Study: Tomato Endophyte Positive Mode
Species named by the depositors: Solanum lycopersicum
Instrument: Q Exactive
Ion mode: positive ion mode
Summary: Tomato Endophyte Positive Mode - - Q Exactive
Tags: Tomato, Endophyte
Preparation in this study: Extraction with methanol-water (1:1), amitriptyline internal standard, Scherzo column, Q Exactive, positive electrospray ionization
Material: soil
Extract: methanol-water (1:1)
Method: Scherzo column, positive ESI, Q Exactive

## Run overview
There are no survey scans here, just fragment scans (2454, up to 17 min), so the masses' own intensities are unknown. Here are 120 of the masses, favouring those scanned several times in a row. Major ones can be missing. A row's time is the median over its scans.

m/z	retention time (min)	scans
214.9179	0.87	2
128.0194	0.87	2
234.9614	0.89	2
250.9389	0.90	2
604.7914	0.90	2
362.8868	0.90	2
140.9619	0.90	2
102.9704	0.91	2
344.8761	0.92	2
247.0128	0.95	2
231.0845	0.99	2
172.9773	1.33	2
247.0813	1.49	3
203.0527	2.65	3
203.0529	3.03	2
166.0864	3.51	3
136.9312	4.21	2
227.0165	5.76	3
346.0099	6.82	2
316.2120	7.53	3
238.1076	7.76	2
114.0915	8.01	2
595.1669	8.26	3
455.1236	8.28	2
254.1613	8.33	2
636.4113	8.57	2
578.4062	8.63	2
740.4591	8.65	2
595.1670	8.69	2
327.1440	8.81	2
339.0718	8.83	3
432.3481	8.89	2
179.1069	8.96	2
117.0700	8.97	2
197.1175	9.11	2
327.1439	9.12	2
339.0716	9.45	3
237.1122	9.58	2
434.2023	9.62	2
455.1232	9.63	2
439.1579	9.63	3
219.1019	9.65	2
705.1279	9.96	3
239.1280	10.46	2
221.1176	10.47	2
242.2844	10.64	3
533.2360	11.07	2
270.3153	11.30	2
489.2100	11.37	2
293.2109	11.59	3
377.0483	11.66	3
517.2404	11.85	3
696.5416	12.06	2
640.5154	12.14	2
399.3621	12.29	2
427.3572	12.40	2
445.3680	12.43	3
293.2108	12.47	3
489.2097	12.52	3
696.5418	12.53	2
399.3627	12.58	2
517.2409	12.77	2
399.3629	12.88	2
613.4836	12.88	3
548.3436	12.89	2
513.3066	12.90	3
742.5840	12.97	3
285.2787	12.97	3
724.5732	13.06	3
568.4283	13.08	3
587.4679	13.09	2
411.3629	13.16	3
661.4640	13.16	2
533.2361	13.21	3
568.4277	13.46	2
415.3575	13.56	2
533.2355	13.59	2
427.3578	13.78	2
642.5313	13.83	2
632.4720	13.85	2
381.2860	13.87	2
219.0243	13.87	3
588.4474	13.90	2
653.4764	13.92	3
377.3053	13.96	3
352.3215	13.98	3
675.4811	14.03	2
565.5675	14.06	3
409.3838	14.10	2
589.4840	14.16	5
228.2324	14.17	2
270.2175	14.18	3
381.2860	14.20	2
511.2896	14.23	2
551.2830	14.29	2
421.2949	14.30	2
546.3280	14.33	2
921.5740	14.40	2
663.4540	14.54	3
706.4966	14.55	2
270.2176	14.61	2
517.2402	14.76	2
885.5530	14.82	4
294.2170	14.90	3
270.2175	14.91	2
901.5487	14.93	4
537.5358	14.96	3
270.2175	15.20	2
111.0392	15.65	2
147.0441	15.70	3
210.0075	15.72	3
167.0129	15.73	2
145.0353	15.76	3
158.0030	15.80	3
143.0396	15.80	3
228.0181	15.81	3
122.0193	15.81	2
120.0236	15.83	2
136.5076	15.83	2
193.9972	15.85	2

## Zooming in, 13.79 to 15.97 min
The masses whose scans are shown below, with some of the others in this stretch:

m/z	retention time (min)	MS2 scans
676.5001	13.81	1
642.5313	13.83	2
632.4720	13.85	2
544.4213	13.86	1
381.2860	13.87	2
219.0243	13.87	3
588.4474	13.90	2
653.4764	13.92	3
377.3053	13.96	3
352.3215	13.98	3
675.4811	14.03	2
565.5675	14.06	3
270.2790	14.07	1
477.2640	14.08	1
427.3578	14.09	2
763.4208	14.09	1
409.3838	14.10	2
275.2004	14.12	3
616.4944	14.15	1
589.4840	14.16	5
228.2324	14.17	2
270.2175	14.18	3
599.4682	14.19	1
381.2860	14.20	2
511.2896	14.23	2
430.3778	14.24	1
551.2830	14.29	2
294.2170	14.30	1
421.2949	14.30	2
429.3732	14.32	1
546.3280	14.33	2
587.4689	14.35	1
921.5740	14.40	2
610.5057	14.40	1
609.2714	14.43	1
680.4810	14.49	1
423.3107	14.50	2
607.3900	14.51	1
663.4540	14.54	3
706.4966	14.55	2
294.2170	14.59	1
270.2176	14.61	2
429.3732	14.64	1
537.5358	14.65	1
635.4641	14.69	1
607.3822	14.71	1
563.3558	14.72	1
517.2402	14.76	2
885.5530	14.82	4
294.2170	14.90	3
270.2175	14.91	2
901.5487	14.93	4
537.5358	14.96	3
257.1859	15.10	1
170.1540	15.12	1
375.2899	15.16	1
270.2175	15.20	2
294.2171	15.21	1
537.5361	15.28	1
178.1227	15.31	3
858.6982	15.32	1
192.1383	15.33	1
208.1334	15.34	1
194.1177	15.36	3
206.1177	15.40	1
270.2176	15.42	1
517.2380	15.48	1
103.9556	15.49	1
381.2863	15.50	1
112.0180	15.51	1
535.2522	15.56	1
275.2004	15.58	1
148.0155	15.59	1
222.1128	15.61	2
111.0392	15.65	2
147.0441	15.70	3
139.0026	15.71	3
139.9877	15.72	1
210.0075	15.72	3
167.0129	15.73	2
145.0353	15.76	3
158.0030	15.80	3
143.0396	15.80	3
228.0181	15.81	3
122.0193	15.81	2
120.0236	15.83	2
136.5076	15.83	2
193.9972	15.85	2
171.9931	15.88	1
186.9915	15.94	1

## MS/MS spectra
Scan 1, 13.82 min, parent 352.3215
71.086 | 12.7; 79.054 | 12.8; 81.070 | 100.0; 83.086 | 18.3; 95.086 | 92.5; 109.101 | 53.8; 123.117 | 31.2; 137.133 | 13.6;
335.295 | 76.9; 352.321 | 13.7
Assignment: A weak lead: FA 22:3, C22H38O2, [M+NH4]+.
Peak formulas, by exact mass:
  71.086 = C5H11+
  79.054 = C6H7+
  81.070 = C6H9+
  83.086 = C6H11+
  95.086 = C7H11+
  109.101 = C8H13+
  123.117 = C9H15+
  137.133 = C10H17+
  335.295 = C22H39O2+
  352.321 = C22H42NO2+ (precursor)

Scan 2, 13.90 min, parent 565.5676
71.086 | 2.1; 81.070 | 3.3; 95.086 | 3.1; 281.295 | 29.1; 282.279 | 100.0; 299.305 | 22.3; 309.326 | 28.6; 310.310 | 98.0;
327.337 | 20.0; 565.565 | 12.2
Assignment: [M+H]+ of C36H72N2O2; probably N-[2-(hexadecanoylamino)ethyl]octadecanamide, CCCCCCCCCCCCCCCCCC(=O)NCCNC(=O)CCCCCCCCCCCCCCC or a near isomer. Class: Fatty Acyls.
Peak formulas, by exact mass:
  281.295 = C18H37N2+
  282.279 = C18H36NO+
  299.305 = C18H39N2O+
  309.326 = C20H41N2+
  310.310 = C20H40NO+
  327.337 = C20H43N2O+
  565.565 = C36H73N2O2+ (precursor)

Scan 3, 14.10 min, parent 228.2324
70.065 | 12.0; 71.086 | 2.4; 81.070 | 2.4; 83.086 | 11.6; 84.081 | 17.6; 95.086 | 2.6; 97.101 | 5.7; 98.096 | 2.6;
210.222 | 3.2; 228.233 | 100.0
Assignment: C14H30NO+; most likely C14H29NO as [M+H]+. No structure assigned.
Structure candidates for C14H29NO [M+H]+, most likely first:
  N-tetradecylidenehydroxylamine, CCCCCCCCCCCCCC=NO: 0.15
  none of these: 0.85
Peak formulas, by exact mass:
  70.065 = C4H8N+
  71.086 = C5H11+
  81.070 = C6H9+
  83.086 = C6H11+
  84.081 = C5H10N+
  95.086 = C7H11+
  97.101 = C7H13+
  98.096 = C6H12N+
  210.222 = C14H28N+
  228.233 = C14H30NO+ (precursor)

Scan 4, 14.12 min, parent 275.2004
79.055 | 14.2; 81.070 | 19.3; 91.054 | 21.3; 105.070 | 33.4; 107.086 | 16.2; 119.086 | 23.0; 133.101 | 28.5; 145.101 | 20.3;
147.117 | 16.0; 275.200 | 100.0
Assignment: Ion formula C18H27O2+; adduct and structure open. Class: Fatty Acyls.
Peak formulas, by exact mass:
  79.055 = C6H7+
  81.070 = C6H9+
  91.054 = C7H7+
  105.070 = C8H9+
  107.086 = C8H11+
  119.086 = C9H11+
  133.101 = C10H13+
  145.101 = C11H13+
  147.117 = C11H15+
  275.200 = C18H27O2+ (precursor)

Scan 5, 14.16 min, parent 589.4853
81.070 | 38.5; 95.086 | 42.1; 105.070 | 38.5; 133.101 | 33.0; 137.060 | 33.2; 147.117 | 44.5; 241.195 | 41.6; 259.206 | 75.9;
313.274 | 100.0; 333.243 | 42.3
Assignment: C37H65O5+; most likely C37H64O5 as [M+H]+. No structure assigned. Class: Glycerolipids.
Peak formulas, by exact mass:
  81.070 = C6H9+
  95.086 = C7H11+
  105.070 = C8H9+
  133.101 = C10H13+
  137.060 = C8H9O2+
  147.117 = C11H15+
  241.195 = C18H25+
  259.206 = C18H27O+
  313.274 = C19H37O3+
  333.243 = C21H33O3+

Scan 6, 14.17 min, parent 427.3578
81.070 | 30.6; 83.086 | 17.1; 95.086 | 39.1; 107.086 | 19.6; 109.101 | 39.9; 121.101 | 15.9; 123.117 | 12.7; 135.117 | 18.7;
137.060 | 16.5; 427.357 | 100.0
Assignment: Ion formula C29H47O2+; adduct and structure open.
Peak formulas, by exact mass:
  81.070 = C6H9+
  83.086 = C6H11+
  95.086 = C7H11+
  107.086 = C8H11+
  109.101 = C8H13+
  121.101 = C9H13+
  123.117 = C9H15+
  135.117 = C10H15+
  137.060 = C8H9O2+
  427.357 = C29H47O2+ (precursor)

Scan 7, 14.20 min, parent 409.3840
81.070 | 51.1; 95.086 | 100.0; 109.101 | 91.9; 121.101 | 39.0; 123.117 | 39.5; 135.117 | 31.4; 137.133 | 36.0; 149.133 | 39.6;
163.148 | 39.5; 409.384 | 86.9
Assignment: Ion formula C30H49+; adduct and structure open.
Peak formulas, by exact mass:
  81.070 = C6H9+
  95.086 = C7H11+
  109.101 = C8H13+
  121.101 = C9H13+
  123.117 = C9H15+
  135.117 = C10H15+
  137.133 = C10H17+
  149.133 = C11H17+
  163.148 = C12H19+
  409.384 = C30H49+ (precursor)

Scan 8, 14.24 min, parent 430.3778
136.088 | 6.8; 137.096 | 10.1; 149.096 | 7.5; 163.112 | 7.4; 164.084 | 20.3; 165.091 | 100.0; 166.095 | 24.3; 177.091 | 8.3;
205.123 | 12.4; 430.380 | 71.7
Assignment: C29H49O2+; most likely C29H48O2 as [M+H]+. No structure assigned. Class: Steroids and steroid derivatives. What was isolated is the M+1 isotope of that ion.

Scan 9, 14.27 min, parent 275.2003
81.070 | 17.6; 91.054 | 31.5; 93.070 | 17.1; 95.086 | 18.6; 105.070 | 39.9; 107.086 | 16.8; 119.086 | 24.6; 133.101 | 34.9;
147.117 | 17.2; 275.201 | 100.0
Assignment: Ion formula C18H27O2+; adduct and structure open. Class: Fatty Acyls.
Peak formulas, by exact mass:
  81.070 = C6H9+
  91.054 = C7H7+
  93.070 = C7H9+
  95.086 = C7H11+
  105.070 = C8H9+
  107.086 = C8H11+
  119.086 = C9H11+
  133.101 = C10H13+
  147.117 = C11H15+
  275.201 = C18H27O2+ (precursor)

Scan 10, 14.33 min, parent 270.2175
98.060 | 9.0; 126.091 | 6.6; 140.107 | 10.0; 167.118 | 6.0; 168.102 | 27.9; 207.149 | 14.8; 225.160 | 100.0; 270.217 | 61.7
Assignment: C14H28N3O2+; most likely C14H27N3O2 as [M+H]+. No structure assigned.
Peak formulas, by exact mass:
  98.060 = C5H8NO+
  126.091 = C7H12NO+
  140.107 = C8H14NO+
  167.118 = C9H15N2O+
  168.102 = C9H14NO2+
  207.149 = C12H19N2O+
  225.160 = C12H21N2O2+
  270.217 = C14H28N3O2+ (precursor)

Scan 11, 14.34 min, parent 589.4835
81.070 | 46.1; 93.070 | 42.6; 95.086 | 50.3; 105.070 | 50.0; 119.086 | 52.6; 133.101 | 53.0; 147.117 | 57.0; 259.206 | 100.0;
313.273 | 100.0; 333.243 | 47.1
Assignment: C37H65O5+; most likely C37H64O5 as [M+H]+. No structure assigned.
Peak formulas, by exact mass:
  81.070 = C6H9+
  93.070 = C7H9+
  95.086 = C7H11+
  105.070 = C8H9+
  119.086 = C9H11+
  133.101 = C10H13+
  147.117 = C11H15+
  259.206 = C18H27O+
  313.273 = C19H37O3+
  333.243 = C21H33O3+

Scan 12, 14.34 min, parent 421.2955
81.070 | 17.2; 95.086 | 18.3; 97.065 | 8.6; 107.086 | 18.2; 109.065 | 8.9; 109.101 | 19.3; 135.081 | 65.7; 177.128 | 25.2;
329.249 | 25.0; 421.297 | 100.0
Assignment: Ion formula C25H41O5+; adduct and structure open.
Peak formulas, by exact mass:
  81.070 = C6H9+
  95.086 = C7H11+
  97.065 = C6H9O+
  107.086 = C8H11+
  109.065 = C7H9O+
  109.101 = C8H13+
  135.081 = C9H11O+
  177.128 = C12H17O+
  329.249 = C22H33O2+
  421.297 = C25H41O5+ (precursor)

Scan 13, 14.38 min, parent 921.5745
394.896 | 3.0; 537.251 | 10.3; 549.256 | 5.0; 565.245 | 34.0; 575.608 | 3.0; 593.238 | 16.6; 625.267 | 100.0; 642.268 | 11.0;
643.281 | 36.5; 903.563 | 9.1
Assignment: Tentative composition C55H77N4O8+.
Peak formulas, by exact mass:
  565.245 = C33H33N4O5+
  593.238 = C34H33N4O6+
  625.267 = C35H37N4O7+
  642.268 = C35H38N4O8+•
  643.281 = C35H39N4O8+
  903.563 = C55H75N4O7+

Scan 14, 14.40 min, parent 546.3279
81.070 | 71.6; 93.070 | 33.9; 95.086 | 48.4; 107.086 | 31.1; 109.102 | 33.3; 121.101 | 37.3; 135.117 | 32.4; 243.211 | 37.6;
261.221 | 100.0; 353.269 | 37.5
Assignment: C27H48NO10+; most likely C27H44O10 as [M+NH4]+. No structure assigned. Class: Fatty Acyls.
Peak formulas, by exact mass:
  81.070 = C6H9+
  93.070 = C7H9+
  95.086 = C7H11+
  107.086 = C8H11+
  109.102 = C8H13+
  121.101 = C9H13+
  135.117 = C10H15+
  243.211 = C18H27+
  261.221 = C18H29O+
  353.269 = C21H37O4+

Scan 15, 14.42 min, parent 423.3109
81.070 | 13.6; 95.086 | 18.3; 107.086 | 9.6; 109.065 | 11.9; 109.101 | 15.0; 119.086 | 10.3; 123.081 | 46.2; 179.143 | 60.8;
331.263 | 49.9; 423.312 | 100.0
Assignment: C25H43O5+; most likely C25H42O5 as [M+H]+. No structure assigned.
Structure candidates for C25H42O5 [M+H]+, most likely first:
  CCCCCc1oc(C=CCCCCCCCCC(=O)OCC(O)CO)c(C)c1C (in silico): 0.16
  none of these: 0.84
Peak formulas, by exact mass:
  81.070 = C6H9+
  95.086 = C7H11+
  107.086 = C8H11+
  109.065 = C7H9O+
  109.101 = C8H13+
  119.086 = C9H11+
  123.081 = C8H11O+
  179.143 = C12H19O+
  331.263 = C22H35O2+
  423.312 = C25H43O5+ (precursor)

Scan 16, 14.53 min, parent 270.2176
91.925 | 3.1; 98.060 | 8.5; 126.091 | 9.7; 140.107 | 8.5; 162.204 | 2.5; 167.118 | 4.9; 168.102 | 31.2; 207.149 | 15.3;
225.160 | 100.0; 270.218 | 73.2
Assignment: C14H28N3O2+; most likely C14H27N3O2 as [M+H]+. No structure assigned.
Peak formulas, by exact mass:
  98.060 = C5H8NO+
  126.091 = C7H12NO+
  140.107 = C8H14NO+
  167.118 = C9H15N2O+
  168.102 = C9H14NO2+
  207.149 = C12H19N2O+
  225.160 = C12H21N2O2+
  270.218 = C14H28N3O2+ (precursor)

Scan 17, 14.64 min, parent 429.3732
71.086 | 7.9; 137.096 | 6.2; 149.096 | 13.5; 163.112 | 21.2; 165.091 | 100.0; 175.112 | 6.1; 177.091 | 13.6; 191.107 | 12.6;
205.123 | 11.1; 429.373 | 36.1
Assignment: Ion formula C29H49O2+; adduct and structure open. Class: Prenol lipids.
Peak formulas, by exact mass:
  71.086 = C5H11+
  137.096 = C9H13O+
  149.096 = C10H13O+
  163.112 = C11H15O+
  165.091 = C10H13O2+
  175.112 = C12H15O+
  177.091 = C11H13O2+
  191.107 = C12H15O2+
  205.123 = C13H17O2+
  429.373 = C29H49O2+ (precursor)

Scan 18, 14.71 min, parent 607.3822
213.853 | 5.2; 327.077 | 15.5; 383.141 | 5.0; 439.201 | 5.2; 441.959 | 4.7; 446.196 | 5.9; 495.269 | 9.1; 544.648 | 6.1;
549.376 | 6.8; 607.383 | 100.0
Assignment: Tentative composition C32H56NaO9+. Another ion of the same compound would help confirm this.

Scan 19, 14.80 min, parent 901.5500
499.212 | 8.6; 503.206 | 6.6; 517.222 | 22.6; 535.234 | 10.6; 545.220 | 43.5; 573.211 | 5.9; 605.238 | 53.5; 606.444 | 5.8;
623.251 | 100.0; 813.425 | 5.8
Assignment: C55H73N4O7+; most likely C55H72N4O7 as [M+H]+. No structure assigned. Class: Tetrapyrroles and derivatives.
Structure candidates for C55H72N4O7 [M+H]+, most likely first:
  C=CC1=C(C)C2=NC1=CC1=NC(=C(CC)C1=CO)C=c1[nH]c3c(c1C)C(=O)C(O)(C(=O)OC)C=3C1=NC(=C2)C(C)C1CCC(=O)OCC=C(C)CCCC(C)CCCC(C)CCCC(C)C: 0.45
  C=CC1=C(C)C2=NC1=CC1=NC(=CC3=NC4=C(C5=NC(=C2)C(C)C5CCC(=O)OCC=C(C)CCCC(C)CCCC(C)CCCC(C)C)C2(C(=O)OC)OOC2(O)C4=C3C)C(CC)=C1C: 0.04
  none of these: 0.51
Peak formulas, by exact mass:
  535.234 = C32H31N4O4+
  545.220 = C33H29N4O4+
  573.211 = C34H29N4O5+
  605.238 = C35H33N4O6+
  606.444 = C41H56N3O+
  623.251 = C35H35N4O7+

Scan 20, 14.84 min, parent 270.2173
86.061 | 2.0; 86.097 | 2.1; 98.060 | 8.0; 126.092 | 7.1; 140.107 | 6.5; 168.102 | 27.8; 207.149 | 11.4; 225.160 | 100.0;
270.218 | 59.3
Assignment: C14H28N3O2+; most likely C14H27N3O2 as [M+H]+. No structure assigned.
Peak formulas, by exact mass:
  98.060 = C5H8NO+
  126.092 = C7H12NO+
  140.107 = C8H14NO+
  168.102 = C9H14NO2+
  207.149 = C12H19N2O+
  225.160 = C12H21N2O2+
  270.218 = C14H28N3O2+ (precursor)

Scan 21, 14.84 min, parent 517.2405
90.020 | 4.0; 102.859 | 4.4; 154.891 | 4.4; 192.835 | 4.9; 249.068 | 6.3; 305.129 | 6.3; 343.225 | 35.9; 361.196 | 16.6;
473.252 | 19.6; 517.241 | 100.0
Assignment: Tentative composition C26H38NaO9+.
Peak formulas, by exact mass:
  343.225 = C20H32NaO3+
  473.252 = C25H38NaO7+
  517.241 = C26H38NaO9+ (precursor)

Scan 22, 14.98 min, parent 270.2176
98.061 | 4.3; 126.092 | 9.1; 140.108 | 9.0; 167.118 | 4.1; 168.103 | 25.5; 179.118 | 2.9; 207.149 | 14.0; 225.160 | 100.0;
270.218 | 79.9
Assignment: C14H28N3O2+; most likely C14H27N3O2 as [M+H]+. No structure assigned.
Peak formulas, by exact mass:
  98.061 = C5H8NO+
  126.092 = C7H12NO+
  140.108 = C8H14NO+
  167.118 = C9H15N2O+
  168.103 = C9H14NO2+
  207.149 = C12H19N2O+
  225.160 = C12H21N2O2+
  270.218 = C14H28N3O2+ (precursor)

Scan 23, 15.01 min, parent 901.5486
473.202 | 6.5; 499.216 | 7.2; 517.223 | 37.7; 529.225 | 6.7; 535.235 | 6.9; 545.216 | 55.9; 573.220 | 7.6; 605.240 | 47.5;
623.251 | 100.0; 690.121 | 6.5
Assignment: C55H73N4O7+; most likely C55H72N4O7 as [M+H]+. No structure assigned. Class: Tetrapyrroles and derivatives.
Structure candidates for C55H72N4O7 [M+H]+, most likely first:
  C=CC1=C(C)C2=NC1=CC1=NC(=C(CC)C1=CO)C=c1[nH]c3c(c1C)C(=O)C(O)(C(=O)OC)C=3C1=NC(=C2)C(C)C1CCC(=O)OCC=C(C)CCCC(C)CCCC(C)CCCC(C)C: 0.45
  C=CC1=C(C)C2=NC1=CC1=NC(=CC3=NC4=C(C5=NC(=C2)C(C)C5CCC(=O)OCC=C(C)CCCC(C)CCCC(C)CCCC(C)C)C2(C(=O)OC)OOC2(O)C4=C3C)C(CC)=C1C: 0.04
  none of these: 0.51
Peak formulas, by exact mass:
  499.216 = C32H27N4O2+
  535.235 = C32H31N4O4+
  605.240 = C35H33N4O6+
  623.251 = C35H35N4O7+

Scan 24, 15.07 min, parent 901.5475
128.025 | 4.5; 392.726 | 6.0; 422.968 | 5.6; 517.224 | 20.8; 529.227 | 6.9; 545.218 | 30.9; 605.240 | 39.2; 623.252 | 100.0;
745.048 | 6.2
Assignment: C55H73N4O7+; most likely C55H72N4O7 as [M+H]+. No structure assigned.
Structure candidates for C55H72N4O7 [M+H]+, most likely first:
  C=CC1=C(C)C2=NC1=CC1=NC(=C(CC)C1=CO)C=c1[nH]c3c(c1C)C(=O)C(O)(C(=O)OC)C=3C1=NC(=C2)C(C)C1CCC(=O)OCC=C(C)CCCC(C)CCCC(C)CCCC(C)C: 0.45
  C=CC1=C(C)C2=NC1=CC1=NC(=CC3=NC4=C(C5=NC(=C2)C(C)C5CCC(=O)OCC=C(C)CCCC(C)CCCC(C)CCCC(C)C)C2(C(=O)OC)OOC2(O)C4=C3C)C(CC)=C1C: 0.04
  none of these: 0.51
Peak formulas, by exact mass:
  529.227 = C33H29N4O3+
  545.218 = C33H29N4O4+
  605.240 = C35H33N4O6+
  623.252 = C35H35N4O7+

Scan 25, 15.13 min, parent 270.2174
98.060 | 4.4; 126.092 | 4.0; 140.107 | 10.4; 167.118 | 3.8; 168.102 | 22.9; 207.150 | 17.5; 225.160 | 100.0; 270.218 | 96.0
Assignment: C14H28N3O2+; most likely C14H27N3O2 as [M+H]+. No structure assigned.
Peak formulas, by exact mass:
  98.060 = C5H8NO+
  140.107 = C8H14NO+
  168.102 = C9H14NO2+
  207.150 = C12H19N2O+
  225.160 = C12H21N2O2+
  270.218 = C14H28N3O2+ (precursor)

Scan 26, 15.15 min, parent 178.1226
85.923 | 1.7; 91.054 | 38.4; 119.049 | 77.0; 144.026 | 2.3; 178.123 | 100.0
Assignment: Ion formula C11H16NO+; adduct and structure open.
Peak formulas, by exact mass:
  91.054 = C7H7+
  119.049 = C8H7O+
  178.123 = C11H16NO+ (precursor)

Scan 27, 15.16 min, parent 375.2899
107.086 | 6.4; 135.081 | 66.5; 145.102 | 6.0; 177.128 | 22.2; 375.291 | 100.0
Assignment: C24H39O3+; most likely C24H38O3 as [M+H]+. No structure assigned.
Peak formulas, by exact mass:
  107.086 = C8H11+
  135.081 = C9H11O+
  145.102 = C11H13+
  177.128 = C12H17O+
  375.291 = C24H39O3+ (precursor)

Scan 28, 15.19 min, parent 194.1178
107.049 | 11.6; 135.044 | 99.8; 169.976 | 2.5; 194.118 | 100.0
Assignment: Ion formula C11H16NO2+; adduct and structure open.
Peak formulas, by exact mass:
  107.049 = C7H7O+
  135.044 = C8H7O2+
  194.118 = C11H16NO2+ (precursor)

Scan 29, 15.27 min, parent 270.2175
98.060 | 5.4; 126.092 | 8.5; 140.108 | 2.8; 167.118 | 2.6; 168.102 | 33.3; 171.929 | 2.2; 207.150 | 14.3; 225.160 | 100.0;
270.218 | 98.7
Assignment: C14H28N3O2+; most likely C14H27N3O2 as [M+H]+. No structure assigned.
Peak formulas, by exact mass:
  98.060 = C5H8NO+
  126.092 = C7H12NO+
  168.102 = C9H14NO2+
  207.150 = C12H19N2O+
  225.160 = C12H21N2O2+
  270.218 = C14H28N3O2+ (precursor)

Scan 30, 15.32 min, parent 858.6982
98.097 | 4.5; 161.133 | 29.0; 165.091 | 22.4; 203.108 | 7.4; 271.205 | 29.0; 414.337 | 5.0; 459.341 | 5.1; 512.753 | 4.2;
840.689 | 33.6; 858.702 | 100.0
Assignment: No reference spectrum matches. Formula: undetermined. Mass differences fit H2O to 840.689. Small ions: 161.133 C12H17+, 98.097 C6H12N+.

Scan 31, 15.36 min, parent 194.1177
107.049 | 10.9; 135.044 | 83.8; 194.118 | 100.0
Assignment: Ion formula C11H16NO2+; adduct and structure open.
Peak formulas, by exact mass:
  107.049 = C7H7O+
  135.044 = C8H7O2+
  194.118 = C11H16NO2+ (precursor)

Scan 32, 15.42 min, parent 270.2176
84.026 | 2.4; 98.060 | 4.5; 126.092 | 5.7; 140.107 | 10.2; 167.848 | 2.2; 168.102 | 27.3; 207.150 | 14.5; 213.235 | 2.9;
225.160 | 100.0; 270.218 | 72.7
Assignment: C14H28N3O2+; most likely C14H27N3O2 as [M+H]+. No structure assigned.
Peak formulas, by exact mass:
  98.060 = C5H8NO+
  126.092 = C7H12NO+
  140.107 = C8H14NO+
  168.102 = C9H14NO2+
  207.150 = C12H19N2O+
  225.160 = C12H21N2O2+
  270.218 = C14H28N3O2+ (precursor)

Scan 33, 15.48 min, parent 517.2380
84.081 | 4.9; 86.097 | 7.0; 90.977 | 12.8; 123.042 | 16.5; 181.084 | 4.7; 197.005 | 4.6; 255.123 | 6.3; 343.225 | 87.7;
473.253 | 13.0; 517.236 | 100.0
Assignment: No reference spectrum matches. Formula: undetermined. Small ions: 86.097 C5H12N+, 84.081 C5H10N+.

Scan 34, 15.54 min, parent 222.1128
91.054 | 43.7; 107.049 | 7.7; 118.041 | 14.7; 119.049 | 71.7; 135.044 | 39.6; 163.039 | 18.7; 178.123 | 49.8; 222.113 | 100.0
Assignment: Ion formula C12H16NO3+; adduct and structure open.
Peak formulas, by exact mass:
  91.054 = C7H7+
  107.049 = C7H7O+
  118.041 = C8H6O+•
  119.049 = C8H7O+
  135.044 = C8H7O2+
  163.039 = C9H7O3+
  178.123 = C11H16NO+
  222.113 = C12H16NO3+ (precursor)

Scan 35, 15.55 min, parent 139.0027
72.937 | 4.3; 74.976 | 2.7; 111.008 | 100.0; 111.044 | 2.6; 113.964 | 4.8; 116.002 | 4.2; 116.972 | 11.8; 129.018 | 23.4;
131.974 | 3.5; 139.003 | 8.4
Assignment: Ion formula C6H3O4+; adduct and structure open.
Peak formulas, by exact mass:
  111.008 = C5H3O3+
  139.003 = C6H3O4+ (precursor)

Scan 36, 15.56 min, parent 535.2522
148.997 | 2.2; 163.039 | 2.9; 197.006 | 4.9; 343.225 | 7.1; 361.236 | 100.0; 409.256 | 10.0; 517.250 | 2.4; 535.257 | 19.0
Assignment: C26H40NaO10+; most likely C26H40O10 as [M+Na]+. No structure assigned.
Peak formulas, by exact mass:
  197.006 = C6H6NaO6+
  361.236 = C20H34NaO4+
  535.257 = C26H40NaO10+ (precursor)

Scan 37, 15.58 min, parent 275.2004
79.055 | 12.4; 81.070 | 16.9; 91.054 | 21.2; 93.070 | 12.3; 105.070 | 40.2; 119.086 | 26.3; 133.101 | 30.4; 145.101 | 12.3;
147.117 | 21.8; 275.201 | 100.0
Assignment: Ion formula C18H27O2+; adduct and structure open.
Peak formulas, by exact mass:
  79.055 = C6H7+
  81.070 = C6H9+
  91.054 = C7H7+
  93.070 = C7H9+
  105.070 = C8H9+
  119.086 = C9H11+
  133.101 = C10H13+
  145.101 = C11H13+
  147.117 = C11H15+
  275.201 = C18H27O2+ (precursor)

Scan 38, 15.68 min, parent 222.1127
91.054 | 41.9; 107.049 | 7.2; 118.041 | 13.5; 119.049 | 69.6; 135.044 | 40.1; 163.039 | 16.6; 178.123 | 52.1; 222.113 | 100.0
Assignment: Ion formula C12H16NO3+; adduct and structure open.
Peak formulas, by exact mass:
  91.054 = C7H7+
  107.049 = C7H7O+
  118.041 = C8H6O+•
  119.049 = C8H7O+
  135.044 = C8H7O2+
  163.039 = C9H7O3+
  178.123 = C11H16NO+
  222.113 = C12H16NO3+ (precursor)

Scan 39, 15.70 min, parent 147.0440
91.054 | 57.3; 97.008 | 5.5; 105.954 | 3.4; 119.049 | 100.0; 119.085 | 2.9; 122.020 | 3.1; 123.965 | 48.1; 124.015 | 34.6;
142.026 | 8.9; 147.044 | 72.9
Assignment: Ion formula C9H7O2+; adduct and structure open.
Peak formulas, by exact mass:
  91.054 = C7H7+
  119.049 = C8H7O+
  147.044 = C9H7O2+ (precursor)

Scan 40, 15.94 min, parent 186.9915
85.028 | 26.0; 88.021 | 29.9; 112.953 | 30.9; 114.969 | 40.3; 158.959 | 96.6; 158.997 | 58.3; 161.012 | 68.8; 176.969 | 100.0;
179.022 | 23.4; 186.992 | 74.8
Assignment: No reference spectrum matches. Formula: undetermined. Mass differences fit CO to 158.997.

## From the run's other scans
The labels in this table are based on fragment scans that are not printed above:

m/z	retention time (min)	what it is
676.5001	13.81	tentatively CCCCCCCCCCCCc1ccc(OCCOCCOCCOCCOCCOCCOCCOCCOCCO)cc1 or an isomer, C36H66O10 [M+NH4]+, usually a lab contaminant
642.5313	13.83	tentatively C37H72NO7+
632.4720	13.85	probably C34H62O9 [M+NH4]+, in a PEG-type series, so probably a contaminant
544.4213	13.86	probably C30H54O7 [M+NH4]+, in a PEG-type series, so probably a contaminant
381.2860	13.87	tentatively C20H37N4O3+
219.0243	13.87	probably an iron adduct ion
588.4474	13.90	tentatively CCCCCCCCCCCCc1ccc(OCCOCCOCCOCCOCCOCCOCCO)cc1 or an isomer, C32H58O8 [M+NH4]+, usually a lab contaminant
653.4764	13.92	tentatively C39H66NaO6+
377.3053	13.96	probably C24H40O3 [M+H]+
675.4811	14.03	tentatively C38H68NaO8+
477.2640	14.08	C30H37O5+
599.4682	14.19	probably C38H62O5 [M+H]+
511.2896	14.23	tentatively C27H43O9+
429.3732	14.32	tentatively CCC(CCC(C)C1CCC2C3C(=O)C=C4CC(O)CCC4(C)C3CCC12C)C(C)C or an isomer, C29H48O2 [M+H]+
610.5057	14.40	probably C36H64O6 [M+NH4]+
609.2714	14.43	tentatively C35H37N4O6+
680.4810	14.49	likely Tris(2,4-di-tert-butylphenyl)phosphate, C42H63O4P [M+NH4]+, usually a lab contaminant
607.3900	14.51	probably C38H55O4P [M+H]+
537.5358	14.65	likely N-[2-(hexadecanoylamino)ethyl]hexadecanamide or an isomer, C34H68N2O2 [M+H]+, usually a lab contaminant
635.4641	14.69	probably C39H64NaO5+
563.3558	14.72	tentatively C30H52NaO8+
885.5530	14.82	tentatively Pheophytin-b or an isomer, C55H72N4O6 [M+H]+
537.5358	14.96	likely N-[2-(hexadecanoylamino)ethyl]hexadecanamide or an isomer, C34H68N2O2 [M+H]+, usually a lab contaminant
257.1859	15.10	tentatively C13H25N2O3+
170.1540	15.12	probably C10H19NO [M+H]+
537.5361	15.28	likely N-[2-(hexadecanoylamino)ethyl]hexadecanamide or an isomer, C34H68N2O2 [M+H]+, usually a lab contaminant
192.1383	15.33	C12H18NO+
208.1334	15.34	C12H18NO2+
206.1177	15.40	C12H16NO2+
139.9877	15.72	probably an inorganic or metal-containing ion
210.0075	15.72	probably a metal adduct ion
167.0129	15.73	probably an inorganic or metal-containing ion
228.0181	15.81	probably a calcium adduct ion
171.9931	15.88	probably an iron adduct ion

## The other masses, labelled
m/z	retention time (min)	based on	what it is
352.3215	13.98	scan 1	tentatively FA 22:3, C22H38O2 [M+NH4]+
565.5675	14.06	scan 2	likely N-[2-(hexadecanoylamino)ethyl]octadecanamide or an isomer, C36H72N2O2 [M+H]+, usually a lab contaminant
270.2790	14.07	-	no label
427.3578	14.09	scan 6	C29H47O2+
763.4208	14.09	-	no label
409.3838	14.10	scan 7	C30H49+
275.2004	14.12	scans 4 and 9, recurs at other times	C18H27O2+ (perhaps background, or a peak's tail)
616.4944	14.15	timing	probably [M+NH4]+ of the molecule that gives 599.4682 (C38H62O5)
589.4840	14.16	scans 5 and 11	probably C37H64O5 [M+H]+
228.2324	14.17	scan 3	probably C14H29NO [M+H]+
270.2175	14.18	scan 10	probably C14H27N3O2 [M+H]+
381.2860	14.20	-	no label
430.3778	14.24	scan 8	perhaps an isotope peak of C29H49O2+
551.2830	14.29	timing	probably [M+Na]+ of the molecule that gives 546.3280 (C27H44O10)
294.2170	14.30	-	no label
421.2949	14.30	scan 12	C25H41O5+
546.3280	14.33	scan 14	probably C27H44O10 [M+NH4]+
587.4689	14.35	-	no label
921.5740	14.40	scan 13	tentatively C55H77N4O8+
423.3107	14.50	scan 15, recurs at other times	probably C25H42O5 [M+H]+ (perhaps background, or a peak's tail)
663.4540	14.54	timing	probably [M+H]+ of the molecule that gives 680.4810 (likely Tris(2,4-di-tert-butylphenyl)phosphate), usually a lab contaminant
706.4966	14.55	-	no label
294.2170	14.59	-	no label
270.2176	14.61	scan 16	probably C14H27N3O2 [M+H]+
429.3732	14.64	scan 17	C29H49O2+
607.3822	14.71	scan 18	tentatively C32H56NaO9+
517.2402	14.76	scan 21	tentatively C26H38NaO9+
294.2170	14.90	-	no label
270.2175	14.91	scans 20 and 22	probably C14H27N3O2 [M+H]+
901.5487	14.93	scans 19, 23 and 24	probably C55H72N4O7 [M+H]+
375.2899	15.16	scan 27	probably C24H38O3 [M+H]+
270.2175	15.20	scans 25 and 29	probably C14H27N3O2 [M+H]+
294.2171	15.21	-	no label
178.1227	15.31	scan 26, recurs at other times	C11H16NO+ (perhaps background, or a peak's tail)
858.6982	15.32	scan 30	no label
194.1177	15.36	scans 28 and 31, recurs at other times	C11H16NO2+ (perhaps background, or a peak's tail)
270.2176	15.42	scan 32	probably C14H27N3O2 [M+H]+
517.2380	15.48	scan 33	no label
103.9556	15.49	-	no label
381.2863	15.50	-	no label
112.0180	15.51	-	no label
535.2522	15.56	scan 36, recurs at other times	probably C26H40O10 [M+Na]+ (perhaps background, or a peak's tail)
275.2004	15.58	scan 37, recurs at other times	C18H27O2+ (perhaps background, or a peak's tail)
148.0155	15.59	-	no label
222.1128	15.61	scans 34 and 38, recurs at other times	C12H16NO3+ (perhaps background, or a peak's tail)
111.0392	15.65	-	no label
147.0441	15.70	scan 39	C9H7O2+
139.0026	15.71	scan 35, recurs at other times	C6H3O4+ (perhaps background, or a peak's tail)
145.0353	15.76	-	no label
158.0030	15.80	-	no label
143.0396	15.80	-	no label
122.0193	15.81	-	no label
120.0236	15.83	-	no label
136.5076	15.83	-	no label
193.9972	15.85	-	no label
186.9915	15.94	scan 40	no label

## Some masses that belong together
- At 14.19 min, 2 masses probably come from one molecule, C38H62O5: 599.4682 [M+H]+ and 616.4944 [M+NH4]+.
- At 14.33 min, 2 masses probably come from one molecule, C27H44O10: 546.3280 [M+NH4]+ and 551.2830 [M+Na]+.
- At 14.49 min, 2 masses probably come from one molecule, likely Tris(2,4-di-tert-butylphenyl)phosphate (C42H63O4P), usually a lab contaminant: 680.4810 [M+NH4]+ and 663.4540 [M+H]+.